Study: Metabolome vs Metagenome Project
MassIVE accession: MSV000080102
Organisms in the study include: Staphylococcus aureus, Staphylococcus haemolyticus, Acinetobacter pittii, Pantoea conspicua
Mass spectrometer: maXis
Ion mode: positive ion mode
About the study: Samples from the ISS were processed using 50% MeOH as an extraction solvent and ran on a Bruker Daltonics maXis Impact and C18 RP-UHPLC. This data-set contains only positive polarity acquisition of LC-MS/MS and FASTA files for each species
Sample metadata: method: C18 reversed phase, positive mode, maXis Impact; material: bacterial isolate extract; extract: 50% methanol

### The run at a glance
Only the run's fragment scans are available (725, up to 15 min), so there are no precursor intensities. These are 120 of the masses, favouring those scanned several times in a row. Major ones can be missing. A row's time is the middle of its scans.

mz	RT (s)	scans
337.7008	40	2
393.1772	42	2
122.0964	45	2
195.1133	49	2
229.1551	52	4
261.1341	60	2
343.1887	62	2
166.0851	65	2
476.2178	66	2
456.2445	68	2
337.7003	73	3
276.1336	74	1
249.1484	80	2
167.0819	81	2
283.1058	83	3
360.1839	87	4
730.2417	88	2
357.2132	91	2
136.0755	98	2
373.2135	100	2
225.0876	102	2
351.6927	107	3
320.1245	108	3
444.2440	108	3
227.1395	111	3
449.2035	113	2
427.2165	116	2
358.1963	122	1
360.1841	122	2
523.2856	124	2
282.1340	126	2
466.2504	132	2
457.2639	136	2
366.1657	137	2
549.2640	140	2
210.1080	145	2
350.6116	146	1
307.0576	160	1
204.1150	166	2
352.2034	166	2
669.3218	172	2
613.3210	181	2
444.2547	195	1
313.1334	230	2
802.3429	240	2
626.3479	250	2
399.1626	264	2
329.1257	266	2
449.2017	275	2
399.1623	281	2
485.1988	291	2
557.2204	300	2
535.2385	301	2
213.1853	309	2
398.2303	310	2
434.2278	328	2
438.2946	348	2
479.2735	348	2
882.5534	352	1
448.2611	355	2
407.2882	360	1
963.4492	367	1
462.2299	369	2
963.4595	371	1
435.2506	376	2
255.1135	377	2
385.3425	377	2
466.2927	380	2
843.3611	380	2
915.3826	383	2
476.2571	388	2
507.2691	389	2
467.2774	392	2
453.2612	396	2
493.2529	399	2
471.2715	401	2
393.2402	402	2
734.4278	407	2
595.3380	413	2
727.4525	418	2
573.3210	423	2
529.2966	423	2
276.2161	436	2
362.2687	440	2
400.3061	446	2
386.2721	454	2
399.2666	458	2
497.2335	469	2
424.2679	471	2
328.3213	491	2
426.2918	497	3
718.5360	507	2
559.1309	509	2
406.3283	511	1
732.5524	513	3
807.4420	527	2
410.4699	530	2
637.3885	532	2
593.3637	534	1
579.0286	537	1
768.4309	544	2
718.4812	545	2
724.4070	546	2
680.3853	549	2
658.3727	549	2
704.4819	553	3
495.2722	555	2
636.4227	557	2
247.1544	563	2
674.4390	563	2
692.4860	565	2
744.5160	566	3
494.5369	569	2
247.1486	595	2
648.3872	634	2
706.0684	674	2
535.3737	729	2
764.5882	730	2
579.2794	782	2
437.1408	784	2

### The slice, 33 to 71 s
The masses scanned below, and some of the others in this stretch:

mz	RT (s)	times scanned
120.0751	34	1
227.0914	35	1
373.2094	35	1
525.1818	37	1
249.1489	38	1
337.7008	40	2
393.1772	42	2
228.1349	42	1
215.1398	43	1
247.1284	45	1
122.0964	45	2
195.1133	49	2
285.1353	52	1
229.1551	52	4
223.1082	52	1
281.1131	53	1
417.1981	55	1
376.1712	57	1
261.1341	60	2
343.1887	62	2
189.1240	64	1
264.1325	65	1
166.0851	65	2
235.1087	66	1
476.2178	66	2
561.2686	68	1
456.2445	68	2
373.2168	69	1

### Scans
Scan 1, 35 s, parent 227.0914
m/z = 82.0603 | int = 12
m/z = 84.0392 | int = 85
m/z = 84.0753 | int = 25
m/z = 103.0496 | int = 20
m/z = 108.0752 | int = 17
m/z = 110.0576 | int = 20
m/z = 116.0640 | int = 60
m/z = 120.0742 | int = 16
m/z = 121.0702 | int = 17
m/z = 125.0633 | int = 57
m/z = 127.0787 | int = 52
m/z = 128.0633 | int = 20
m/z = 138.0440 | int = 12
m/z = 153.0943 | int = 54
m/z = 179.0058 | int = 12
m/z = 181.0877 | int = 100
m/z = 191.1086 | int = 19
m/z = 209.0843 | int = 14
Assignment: Ion formula probably C11H15O5+. Much of the strong signal is not assigned to this ion.

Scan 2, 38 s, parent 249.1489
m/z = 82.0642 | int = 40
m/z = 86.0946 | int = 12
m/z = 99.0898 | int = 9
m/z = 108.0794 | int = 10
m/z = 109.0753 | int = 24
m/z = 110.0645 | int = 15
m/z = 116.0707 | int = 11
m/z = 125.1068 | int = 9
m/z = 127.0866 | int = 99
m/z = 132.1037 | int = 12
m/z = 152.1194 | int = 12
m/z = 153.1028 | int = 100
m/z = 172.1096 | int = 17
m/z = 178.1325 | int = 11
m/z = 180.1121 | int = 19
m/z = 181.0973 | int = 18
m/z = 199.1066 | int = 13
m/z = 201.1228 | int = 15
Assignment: Small ions: 125.1068 C7H13N2+. No formula scored well. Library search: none.

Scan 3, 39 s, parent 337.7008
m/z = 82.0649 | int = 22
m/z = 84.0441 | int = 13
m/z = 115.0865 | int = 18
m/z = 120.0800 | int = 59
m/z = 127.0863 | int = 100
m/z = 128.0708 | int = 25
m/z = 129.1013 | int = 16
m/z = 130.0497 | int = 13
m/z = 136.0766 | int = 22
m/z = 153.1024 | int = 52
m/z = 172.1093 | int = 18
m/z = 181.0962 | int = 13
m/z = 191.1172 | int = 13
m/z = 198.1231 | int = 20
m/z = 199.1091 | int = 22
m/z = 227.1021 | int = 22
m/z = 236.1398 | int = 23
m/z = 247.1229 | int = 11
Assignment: Small ions: 130.0497 C5H8NO3+, 128.0708 C6H10NO2+, 120.0800 C8H10N+, 115.0865 C5H11N2O+, 84.0441 C4H6NO+, 82.0649 C5H8N+. Possible markers: 120.0800 (phenylalanine immonium). No formula scored well. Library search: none.

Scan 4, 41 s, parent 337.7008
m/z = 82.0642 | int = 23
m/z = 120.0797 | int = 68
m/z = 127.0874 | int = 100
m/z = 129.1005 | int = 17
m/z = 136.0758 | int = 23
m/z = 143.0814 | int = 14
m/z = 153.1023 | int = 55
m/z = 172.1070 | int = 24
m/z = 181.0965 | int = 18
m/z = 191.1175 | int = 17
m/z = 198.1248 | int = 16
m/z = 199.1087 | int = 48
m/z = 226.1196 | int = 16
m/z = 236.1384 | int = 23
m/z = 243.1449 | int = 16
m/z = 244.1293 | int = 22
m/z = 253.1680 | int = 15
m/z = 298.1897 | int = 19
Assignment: Small ions: 136.0758 C8H10NO+, 127.0874 C6H11N2O+, 82.0642 C5H8N+. Possible markers: 136.0758 (tyrosine immonium). No formula scored well. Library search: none.

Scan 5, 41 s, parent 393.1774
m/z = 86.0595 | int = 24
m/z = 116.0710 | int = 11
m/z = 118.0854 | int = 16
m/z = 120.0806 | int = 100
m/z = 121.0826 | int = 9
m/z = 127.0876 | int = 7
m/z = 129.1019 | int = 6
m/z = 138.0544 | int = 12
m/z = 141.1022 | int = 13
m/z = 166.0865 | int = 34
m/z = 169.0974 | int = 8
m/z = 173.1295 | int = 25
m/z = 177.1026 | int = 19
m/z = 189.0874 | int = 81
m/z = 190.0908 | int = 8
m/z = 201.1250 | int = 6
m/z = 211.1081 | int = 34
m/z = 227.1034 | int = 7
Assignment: C18H25N4O6+; most likely C18H24N4O6 as [M+H]+. No structure assigned.
Annotated peaks:
  86.0595: C4H8NO+
  116.0710: C5H10NO2+
  118.0854: C5H12NO2+
  120.0806: C8H10N+
  129.1019: C6H13N2O+
  138.0544: C7H8NO2+
  141.1022: C7H13N2O+
  166.0865: C9H12NO2+
  169.0974: C8H13N2O2+
  177.1026: C10H13N2O+
  189.0874: C7H13N2O4+
  211.1081: C10H15N2O3+
  227.1034: C10H15N2O4+

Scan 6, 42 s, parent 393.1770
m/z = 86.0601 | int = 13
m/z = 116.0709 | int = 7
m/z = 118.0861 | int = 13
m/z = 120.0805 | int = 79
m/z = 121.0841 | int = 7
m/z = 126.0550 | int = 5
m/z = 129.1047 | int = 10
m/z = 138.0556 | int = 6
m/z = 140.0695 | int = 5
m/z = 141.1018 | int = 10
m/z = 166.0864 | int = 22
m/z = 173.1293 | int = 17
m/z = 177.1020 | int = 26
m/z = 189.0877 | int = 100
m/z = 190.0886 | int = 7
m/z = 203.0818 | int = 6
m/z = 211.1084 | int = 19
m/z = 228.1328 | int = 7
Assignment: C18H25N4O6+; most likely C18H24N4O6 as [M+H]+. No structure assigned.
Annotated peaks:
  86.0601: C4H8NO+
  116.0709: C5H10NO2+
  118.0861: C5H12NO2+
  120.0805: C8H10N+
  126.0550: C6H8NO2+
  138.0556: C7H8NO2+
  140.0695: C7H10NO2+
  141.1018: C7H13N2O+
  166.0864: C9H12NO2+
  173.1293: C8H17N2O2+
  177.1020: C10H13N2O+
  189.0877: C7H13N2O4+
  203.0818: C11H11N2O2+
  211.1084: C10H15N2O3+
  228.1328: C10H18N3O3+

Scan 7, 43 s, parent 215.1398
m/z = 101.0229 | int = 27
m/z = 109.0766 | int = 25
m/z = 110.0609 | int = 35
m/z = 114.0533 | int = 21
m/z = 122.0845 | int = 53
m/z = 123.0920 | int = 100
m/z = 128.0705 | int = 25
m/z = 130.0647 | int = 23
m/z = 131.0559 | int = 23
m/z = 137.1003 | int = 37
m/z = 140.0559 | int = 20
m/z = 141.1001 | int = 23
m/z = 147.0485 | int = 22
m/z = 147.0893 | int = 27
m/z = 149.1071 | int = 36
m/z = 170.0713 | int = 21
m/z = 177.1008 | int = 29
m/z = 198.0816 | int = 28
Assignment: Ion formula probably C10H19N2O3+. This scan alone may not settle the call.

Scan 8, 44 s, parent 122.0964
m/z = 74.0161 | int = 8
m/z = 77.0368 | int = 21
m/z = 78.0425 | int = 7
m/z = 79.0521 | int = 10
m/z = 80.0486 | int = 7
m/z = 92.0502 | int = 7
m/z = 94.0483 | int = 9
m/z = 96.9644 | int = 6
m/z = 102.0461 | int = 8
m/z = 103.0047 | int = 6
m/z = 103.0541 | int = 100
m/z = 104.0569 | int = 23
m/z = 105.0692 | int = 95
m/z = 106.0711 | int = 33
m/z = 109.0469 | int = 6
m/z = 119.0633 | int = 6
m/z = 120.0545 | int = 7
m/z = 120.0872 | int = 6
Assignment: Composition C8H12N+; not identified further. This scan alone may not settle the call. Much of the strong signal is not assigned to this ion.

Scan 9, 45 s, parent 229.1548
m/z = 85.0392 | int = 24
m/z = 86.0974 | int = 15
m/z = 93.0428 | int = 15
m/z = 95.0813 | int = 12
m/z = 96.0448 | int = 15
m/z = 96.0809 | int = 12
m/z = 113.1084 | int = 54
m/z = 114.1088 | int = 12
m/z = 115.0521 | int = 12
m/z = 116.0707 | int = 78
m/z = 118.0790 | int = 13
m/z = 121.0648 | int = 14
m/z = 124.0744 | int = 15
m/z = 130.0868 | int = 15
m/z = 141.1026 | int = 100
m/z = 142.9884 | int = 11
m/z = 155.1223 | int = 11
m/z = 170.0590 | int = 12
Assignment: Ion formula probably C11H21N2O3+. Likely class: Carboxylic acids and derivatives.
Annotated peaks:
  85.0392: C3H5N2O+
  96.0448: C5H6NO+
  96.0809: C6H10N+
  116.0707: C5H10NO2+
  121.0648: C8H9O+
  130.0868: C6H12NO2+ (loss of C5H9NO)
  141.1026: C7H13N2O+ (loss of C4H8O2)

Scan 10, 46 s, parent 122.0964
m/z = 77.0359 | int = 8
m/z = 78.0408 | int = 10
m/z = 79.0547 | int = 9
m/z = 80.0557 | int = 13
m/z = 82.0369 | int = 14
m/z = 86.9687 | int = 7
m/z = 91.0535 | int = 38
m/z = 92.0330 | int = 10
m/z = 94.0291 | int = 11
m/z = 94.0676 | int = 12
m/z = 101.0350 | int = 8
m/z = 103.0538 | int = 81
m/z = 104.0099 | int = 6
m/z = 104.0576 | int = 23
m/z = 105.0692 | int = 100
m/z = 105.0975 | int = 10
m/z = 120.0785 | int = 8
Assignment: Composition C8H12N+; not identified further. Much of the strong signal is not assigned to this ion.

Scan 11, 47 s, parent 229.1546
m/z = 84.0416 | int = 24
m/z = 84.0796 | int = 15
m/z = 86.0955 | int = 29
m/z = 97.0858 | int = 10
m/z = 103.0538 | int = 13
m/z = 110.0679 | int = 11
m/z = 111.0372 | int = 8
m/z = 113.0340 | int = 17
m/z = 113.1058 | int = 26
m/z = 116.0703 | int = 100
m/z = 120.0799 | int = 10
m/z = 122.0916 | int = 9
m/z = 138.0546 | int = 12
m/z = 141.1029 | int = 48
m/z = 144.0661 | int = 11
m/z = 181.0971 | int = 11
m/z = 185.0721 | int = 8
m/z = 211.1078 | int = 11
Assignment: Ion formula probably C11H21N2O3+.
Annotated peaks:
  86.0955: C5H12N+
  103.0538: C8H7+
  113.0340: C4H5N2O2+
  116.0703: C5H10NO2+
  120.0799: C8H10N+
  141.1029: C7H13N2O+ (loss of C4H8O2)
  144.0661: C6H10NO3+ (loss of C5H11N)
  181.0971: C9H13N2O2+

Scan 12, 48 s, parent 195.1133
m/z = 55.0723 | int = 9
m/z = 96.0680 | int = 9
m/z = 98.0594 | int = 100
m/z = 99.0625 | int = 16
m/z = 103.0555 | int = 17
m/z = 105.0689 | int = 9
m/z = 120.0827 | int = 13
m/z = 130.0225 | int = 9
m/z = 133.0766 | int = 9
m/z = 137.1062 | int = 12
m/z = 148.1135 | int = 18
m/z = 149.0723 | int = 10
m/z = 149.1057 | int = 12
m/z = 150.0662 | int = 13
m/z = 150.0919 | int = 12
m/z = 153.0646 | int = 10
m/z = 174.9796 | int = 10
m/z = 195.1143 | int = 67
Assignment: The ion at 98.0594 would be the monomer if this is a proton-bound dimer. Neutral losses: CH3NO to 150.0919. Candidate ion formulas, none certain: C10H15N2O2+ 0.77. The first would be C10H14N2O2 as [M+H]+. Assuming C10H15N2O2+: assigned product ions: 150.0919 C9H12NO+, 137.1062 C8H13N2+, 133.0766 C8H9N2+, 105.0689 C8H9+, 98.0594 C5H8NO+. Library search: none.

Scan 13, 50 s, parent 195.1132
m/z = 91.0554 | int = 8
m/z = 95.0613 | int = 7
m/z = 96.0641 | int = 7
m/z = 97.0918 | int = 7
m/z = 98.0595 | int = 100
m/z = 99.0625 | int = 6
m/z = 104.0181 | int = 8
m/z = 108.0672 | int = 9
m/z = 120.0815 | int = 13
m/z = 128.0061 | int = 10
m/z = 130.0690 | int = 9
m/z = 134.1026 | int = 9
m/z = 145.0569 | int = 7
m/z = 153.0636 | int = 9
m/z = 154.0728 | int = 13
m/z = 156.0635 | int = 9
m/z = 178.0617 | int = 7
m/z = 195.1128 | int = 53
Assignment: Ion formula probably C10H15N2O2+.
Annotated peaks:
  98.0595: C5H8NO+ (loss of C5H7NO)
  120.0815: C8H10N+ (loss of C2H5NO2)
  154.0728: C7H10N2O2+•
  195.1128: C10H15N2O2+ (precursor)

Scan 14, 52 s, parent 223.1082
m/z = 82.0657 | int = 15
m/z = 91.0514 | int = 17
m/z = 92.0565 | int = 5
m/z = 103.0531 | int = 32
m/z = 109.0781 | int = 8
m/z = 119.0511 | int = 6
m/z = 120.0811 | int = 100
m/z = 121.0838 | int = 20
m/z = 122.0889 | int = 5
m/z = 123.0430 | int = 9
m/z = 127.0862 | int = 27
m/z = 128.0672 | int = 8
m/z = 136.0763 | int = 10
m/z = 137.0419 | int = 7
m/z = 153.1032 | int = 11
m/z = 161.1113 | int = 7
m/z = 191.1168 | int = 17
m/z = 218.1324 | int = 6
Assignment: C11H15N2O3+; most likely C11H14N2O3 as [M+H]+. No structure assigned. Likely class: Carboxylic acids and derivatives.
Structure candidates for C11H14N2O3 [M+H]+, most likely first:
  14% 2-(methylcarbamoylamino)-3-phenylpropanoic acid, CNC(=O)NC(Cc1ccccc1)C(=O)O
  6% 2-acetamido-N-hydroxy-3-phenylpropanamide, CC(=O)NC(Cc1ccccc1)C(=O)NO
  5% Glycyl-phenylalanine, NCC(=O)NC(Cc1ccccc1)C(=O)O
  75% not listed
Annotated peaks:
  82.0657: C5H8N+
  103.0531: C8H7+
  120.0811: C8H10N+
  123.0430: C7H7O2+
  127.0862: C6H11N2O+ (loss of C5H4O2)
  136.0763: C8H10NO+ (loss of C3H5NO2)

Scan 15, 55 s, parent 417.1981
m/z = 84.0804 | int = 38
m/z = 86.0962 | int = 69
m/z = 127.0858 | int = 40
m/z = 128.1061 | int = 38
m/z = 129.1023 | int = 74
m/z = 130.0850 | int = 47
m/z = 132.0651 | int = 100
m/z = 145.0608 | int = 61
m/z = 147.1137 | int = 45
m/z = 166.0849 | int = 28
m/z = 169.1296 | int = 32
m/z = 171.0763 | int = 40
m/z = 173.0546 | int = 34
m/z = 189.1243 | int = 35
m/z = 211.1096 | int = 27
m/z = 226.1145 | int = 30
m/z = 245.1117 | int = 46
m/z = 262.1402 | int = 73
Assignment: Small ions: 173.0546 C6H9N2O4+, 132.0651 C5H10NO3+, 129.1023 C6H13N2O+, 86.0962 C5H12N+, 84.0804 C5H10N+. Possible markers: 86.0962 (leucine or isoleucine immonium), 84.0804 (lysine or pipecolate immonium). No formula scored well. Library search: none.

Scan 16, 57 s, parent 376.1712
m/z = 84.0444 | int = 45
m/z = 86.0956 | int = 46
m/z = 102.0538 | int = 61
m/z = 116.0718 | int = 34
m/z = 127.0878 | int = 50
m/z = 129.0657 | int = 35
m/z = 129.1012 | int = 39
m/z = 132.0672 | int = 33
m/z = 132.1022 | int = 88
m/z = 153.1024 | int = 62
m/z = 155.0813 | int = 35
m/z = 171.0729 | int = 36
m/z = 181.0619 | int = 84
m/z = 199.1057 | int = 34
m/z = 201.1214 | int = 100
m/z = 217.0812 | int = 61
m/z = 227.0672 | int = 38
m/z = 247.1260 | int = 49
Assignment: C15H26N3O8+; most likely C15H25N3O8 as [M+H]+. No structure assigned. This scan alone may not settle the call.
Annotated peaks:
  84.0444: C4H6NO+
  86.0956: C5H12N+
  129.0657: C5H9N2O2+
  129.1012: C6H13N2O+
  132.0672: C8H8N2+•
  132.1022: C6H14NO2+
  153.1024: C8H13N2O+
  155.0813: C7H11N2O2+
  217.0812: C8H13N2O5+
  227.0672: C9H11N2O5+

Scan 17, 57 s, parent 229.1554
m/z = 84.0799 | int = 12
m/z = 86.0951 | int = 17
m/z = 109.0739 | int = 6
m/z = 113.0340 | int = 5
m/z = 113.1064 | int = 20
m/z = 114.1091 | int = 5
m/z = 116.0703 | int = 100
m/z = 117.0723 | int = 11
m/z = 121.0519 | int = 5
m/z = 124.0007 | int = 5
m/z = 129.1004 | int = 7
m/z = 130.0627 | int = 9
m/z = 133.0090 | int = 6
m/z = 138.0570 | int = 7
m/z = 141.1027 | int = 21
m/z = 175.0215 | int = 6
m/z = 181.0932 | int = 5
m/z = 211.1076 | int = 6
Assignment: C11H21N2O3+; most likely C11H20N2O3 as [M+H]+. No structure assigned. Likely class: Carboxylic acids and derivatives.
Annotated peaks:
  84.0799: C5H10N+
  113.0340: C4H5N2O2+
  113.1064: C6H13N2+
  116.0703: C5H10NO2+
  141.1027: C7H13N2O+ (loss of C4H8O2)

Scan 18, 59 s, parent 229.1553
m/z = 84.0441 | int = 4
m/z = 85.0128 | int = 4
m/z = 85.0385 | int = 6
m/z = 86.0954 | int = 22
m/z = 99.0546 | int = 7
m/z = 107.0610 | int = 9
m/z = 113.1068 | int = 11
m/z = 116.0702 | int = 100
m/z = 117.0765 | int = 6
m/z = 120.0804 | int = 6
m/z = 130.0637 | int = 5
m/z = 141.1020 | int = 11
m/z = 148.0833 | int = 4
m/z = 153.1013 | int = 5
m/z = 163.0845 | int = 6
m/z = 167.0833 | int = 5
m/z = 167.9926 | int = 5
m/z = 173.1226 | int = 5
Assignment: C11H21N2O3+; most likely C11H20N2O3 as [M+H]+. No structure assigned. Likely class: Carboxylic acids and derivatives.
Structure candidates for C11H20N2O3 [M+H]+, most likely first:
  14% H-Ile-Pro-OH, CCC(C)C(N)C(=O)N1CCCC1C(=O)O
  86% not listed
Annotated peaks:
  84.0441: C4H6NO+
  86.0954: C5H12N+
  99.0546: C4H7N2O+
  107.0610: C6H7N2+
  113.1068: C6H13N2+
  116.0702: C5H10NO2+
  120.0804: C8H10N+
  141.1020: C7H13N2O+ (loss of C4H8O2)
  153.1013: C8H13N2O+ (loss of C3H8O2)

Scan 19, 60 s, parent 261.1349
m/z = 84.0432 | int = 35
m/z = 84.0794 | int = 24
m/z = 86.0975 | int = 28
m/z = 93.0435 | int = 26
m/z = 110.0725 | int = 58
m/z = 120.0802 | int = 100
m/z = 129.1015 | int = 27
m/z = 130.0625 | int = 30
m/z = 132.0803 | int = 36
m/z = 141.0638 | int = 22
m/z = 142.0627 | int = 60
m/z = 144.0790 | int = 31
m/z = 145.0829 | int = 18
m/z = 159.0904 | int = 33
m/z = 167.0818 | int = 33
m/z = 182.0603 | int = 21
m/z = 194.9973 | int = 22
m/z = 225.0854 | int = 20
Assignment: Small ions: 132.0803 C9H10N+, 120.0802 C8H10N+. Possible markers: 120.0802 (phenylalanine immonium). No formula scored well. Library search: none.

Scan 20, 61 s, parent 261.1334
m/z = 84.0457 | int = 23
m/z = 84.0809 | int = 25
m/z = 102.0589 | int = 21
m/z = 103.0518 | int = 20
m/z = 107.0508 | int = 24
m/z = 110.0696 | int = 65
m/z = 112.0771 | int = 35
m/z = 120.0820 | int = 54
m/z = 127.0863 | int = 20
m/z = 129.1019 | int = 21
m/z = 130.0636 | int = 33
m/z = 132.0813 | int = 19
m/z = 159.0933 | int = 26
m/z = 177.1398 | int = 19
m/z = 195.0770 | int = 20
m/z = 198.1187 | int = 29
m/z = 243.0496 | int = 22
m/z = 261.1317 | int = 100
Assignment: Small ions: 132.0813 C9H10N+, 84.0809 C5H10N+. Possible markers: 84.0809 (lysine or pipecolate immonium). No formula scored well. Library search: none.

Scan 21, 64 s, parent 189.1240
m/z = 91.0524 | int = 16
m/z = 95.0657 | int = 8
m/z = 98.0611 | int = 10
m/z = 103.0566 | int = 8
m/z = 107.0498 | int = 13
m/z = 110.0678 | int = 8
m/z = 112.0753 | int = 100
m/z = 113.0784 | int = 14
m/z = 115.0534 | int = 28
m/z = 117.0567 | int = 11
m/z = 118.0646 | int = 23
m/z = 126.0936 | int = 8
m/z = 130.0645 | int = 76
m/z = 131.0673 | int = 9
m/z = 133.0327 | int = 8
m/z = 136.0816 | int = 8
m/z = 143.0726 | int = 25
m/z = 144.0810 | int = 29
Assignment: Ion formula probably C8H17N2O3+. Much of the strong signal is not assigned to this ion.

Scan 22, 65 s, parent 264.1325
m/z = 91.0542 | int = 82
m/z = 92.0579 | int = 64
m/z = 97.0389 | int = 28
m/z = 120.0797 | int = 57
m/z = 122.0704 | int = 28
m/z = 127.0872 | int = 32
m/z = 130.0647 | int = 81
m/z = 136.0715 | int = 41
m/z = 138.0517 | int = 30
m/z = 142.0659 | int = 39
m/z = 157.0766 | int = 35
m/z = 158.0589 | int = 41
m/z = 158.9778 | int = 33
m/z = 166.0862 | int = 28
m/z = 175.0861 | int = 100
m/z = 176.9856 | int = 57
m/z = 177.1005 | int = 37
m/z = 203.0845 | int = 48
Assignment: Small ions: 130.0647 C9H8N+, 127.0872 C6H11N2O+, 122.0704 C6H8N3+, 97.0389 C4H5N2O+, 91.0542 C7H7+. Possible markers: 130.0647 (indole methylene), 91.0542 (benzyl or tropylium). No formula scored well. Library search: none.

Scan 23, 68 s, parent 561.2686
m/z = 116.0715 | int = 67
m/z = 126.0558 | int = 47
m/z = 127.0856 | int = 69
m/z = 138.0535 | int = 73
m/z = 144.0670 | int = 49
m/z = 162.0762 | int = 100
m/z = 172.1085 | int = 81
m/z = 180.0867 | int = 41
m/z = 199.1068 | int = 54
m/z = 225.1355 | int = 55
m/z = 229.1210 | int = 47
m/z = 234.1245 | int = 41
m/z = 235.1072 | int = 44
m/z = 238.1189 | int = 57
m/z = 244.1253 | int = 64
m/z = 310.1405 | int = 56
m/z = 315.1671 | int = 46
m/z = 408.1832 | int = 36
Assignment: Small ions: 126.0558 C6H8NO2+, 116.0715 C5H10NO2+. No formula scored well. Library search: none.

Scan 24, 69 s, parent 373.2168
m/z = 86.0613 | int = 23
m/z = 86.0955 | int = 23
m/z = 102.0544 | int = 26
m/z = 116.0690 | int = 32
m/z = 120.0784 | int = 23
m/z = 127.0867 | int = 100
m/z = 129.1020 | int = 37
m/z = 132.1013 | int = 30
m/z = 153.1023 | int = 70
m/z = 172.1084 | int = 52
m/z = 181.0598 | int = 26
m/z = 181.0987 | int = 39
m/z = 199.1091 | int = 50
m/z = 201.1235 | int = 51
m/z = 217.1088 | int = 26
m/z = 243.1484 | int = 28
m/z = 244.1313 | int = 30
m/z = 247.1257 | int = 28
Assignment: Small ions: 153.1023 C8H13N2O+, 127.0867 C6H11N2O+, 102.0544 C4H8NO2+, 86.0955 C5H12N+. Possible markers: 86.0955 (leucine or isoleucine immonium). No formula scored well. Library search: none.

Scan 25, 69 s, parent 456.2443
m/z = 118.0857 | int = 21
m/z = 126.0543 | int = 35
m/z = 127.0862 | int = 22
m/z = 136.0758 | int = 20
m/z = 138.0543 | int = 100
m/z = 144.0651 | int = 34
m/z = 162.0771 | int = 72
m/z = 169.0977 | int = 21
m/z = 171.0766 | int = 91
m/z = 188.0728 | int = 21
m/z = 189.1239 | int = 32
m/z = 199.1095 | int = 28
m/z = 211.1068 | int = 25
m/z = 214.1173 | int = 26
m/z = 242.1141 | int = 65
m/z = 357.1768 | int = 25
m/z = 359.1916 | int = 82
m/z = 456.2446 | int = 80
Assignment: Small ions: 144.0651 C6H10NO3+, 136.0758 C8H10NO+, 118.0857 C5H12NO2+. Possible markers: 136.0758 (tyrosine immonium). No formula scored well. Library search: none.

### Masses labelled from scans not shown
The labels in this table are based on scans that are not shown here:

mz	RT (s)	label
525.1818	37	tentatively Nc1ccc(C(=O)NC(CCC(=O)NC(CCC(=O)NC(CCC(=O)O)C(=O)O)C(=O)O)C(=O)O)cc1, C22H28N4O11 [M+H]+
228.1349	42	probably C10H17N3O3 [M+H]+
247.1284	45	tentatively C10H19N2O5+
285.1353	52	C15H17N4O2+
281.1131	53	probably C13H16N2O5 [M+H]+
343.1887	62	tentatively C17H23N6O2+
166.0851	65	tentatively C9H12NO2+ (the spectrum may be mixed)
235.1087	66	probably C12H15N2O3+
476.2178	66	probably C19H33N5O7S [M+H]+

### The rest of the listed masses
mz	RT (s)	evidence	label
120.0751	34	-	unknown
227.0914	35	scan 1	tentatively C11H15O5+ (the spectrum may be mixed)
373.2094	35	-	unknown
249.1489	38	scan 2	unknown
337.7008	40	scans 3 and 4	unknown
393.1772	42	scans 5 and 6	probably C18H24N4O6 [M+H]+
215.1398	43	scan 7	tentatively C10H19N2O3+
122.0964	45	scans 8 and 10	probably C8H12N+ (the spectrum may be mixed)
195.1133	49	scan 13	tentatively C10H15N2O2+
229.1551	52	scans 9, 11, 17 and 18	probably C11H20N2O3 [M+H]+
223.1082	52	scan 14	probably C11H14N2O3 [M+H]+
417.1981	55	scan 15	unknown
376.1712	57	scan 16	probably C15H25N3O8 [M+H]+
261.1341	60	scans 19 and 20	unknown
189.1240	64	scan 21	tentatively C8H17N2O3+ (the spectrum may be mixed)
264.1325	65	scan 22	unknown
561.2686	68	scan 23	unknown
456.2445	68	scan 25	unknown
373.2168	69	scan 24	unknown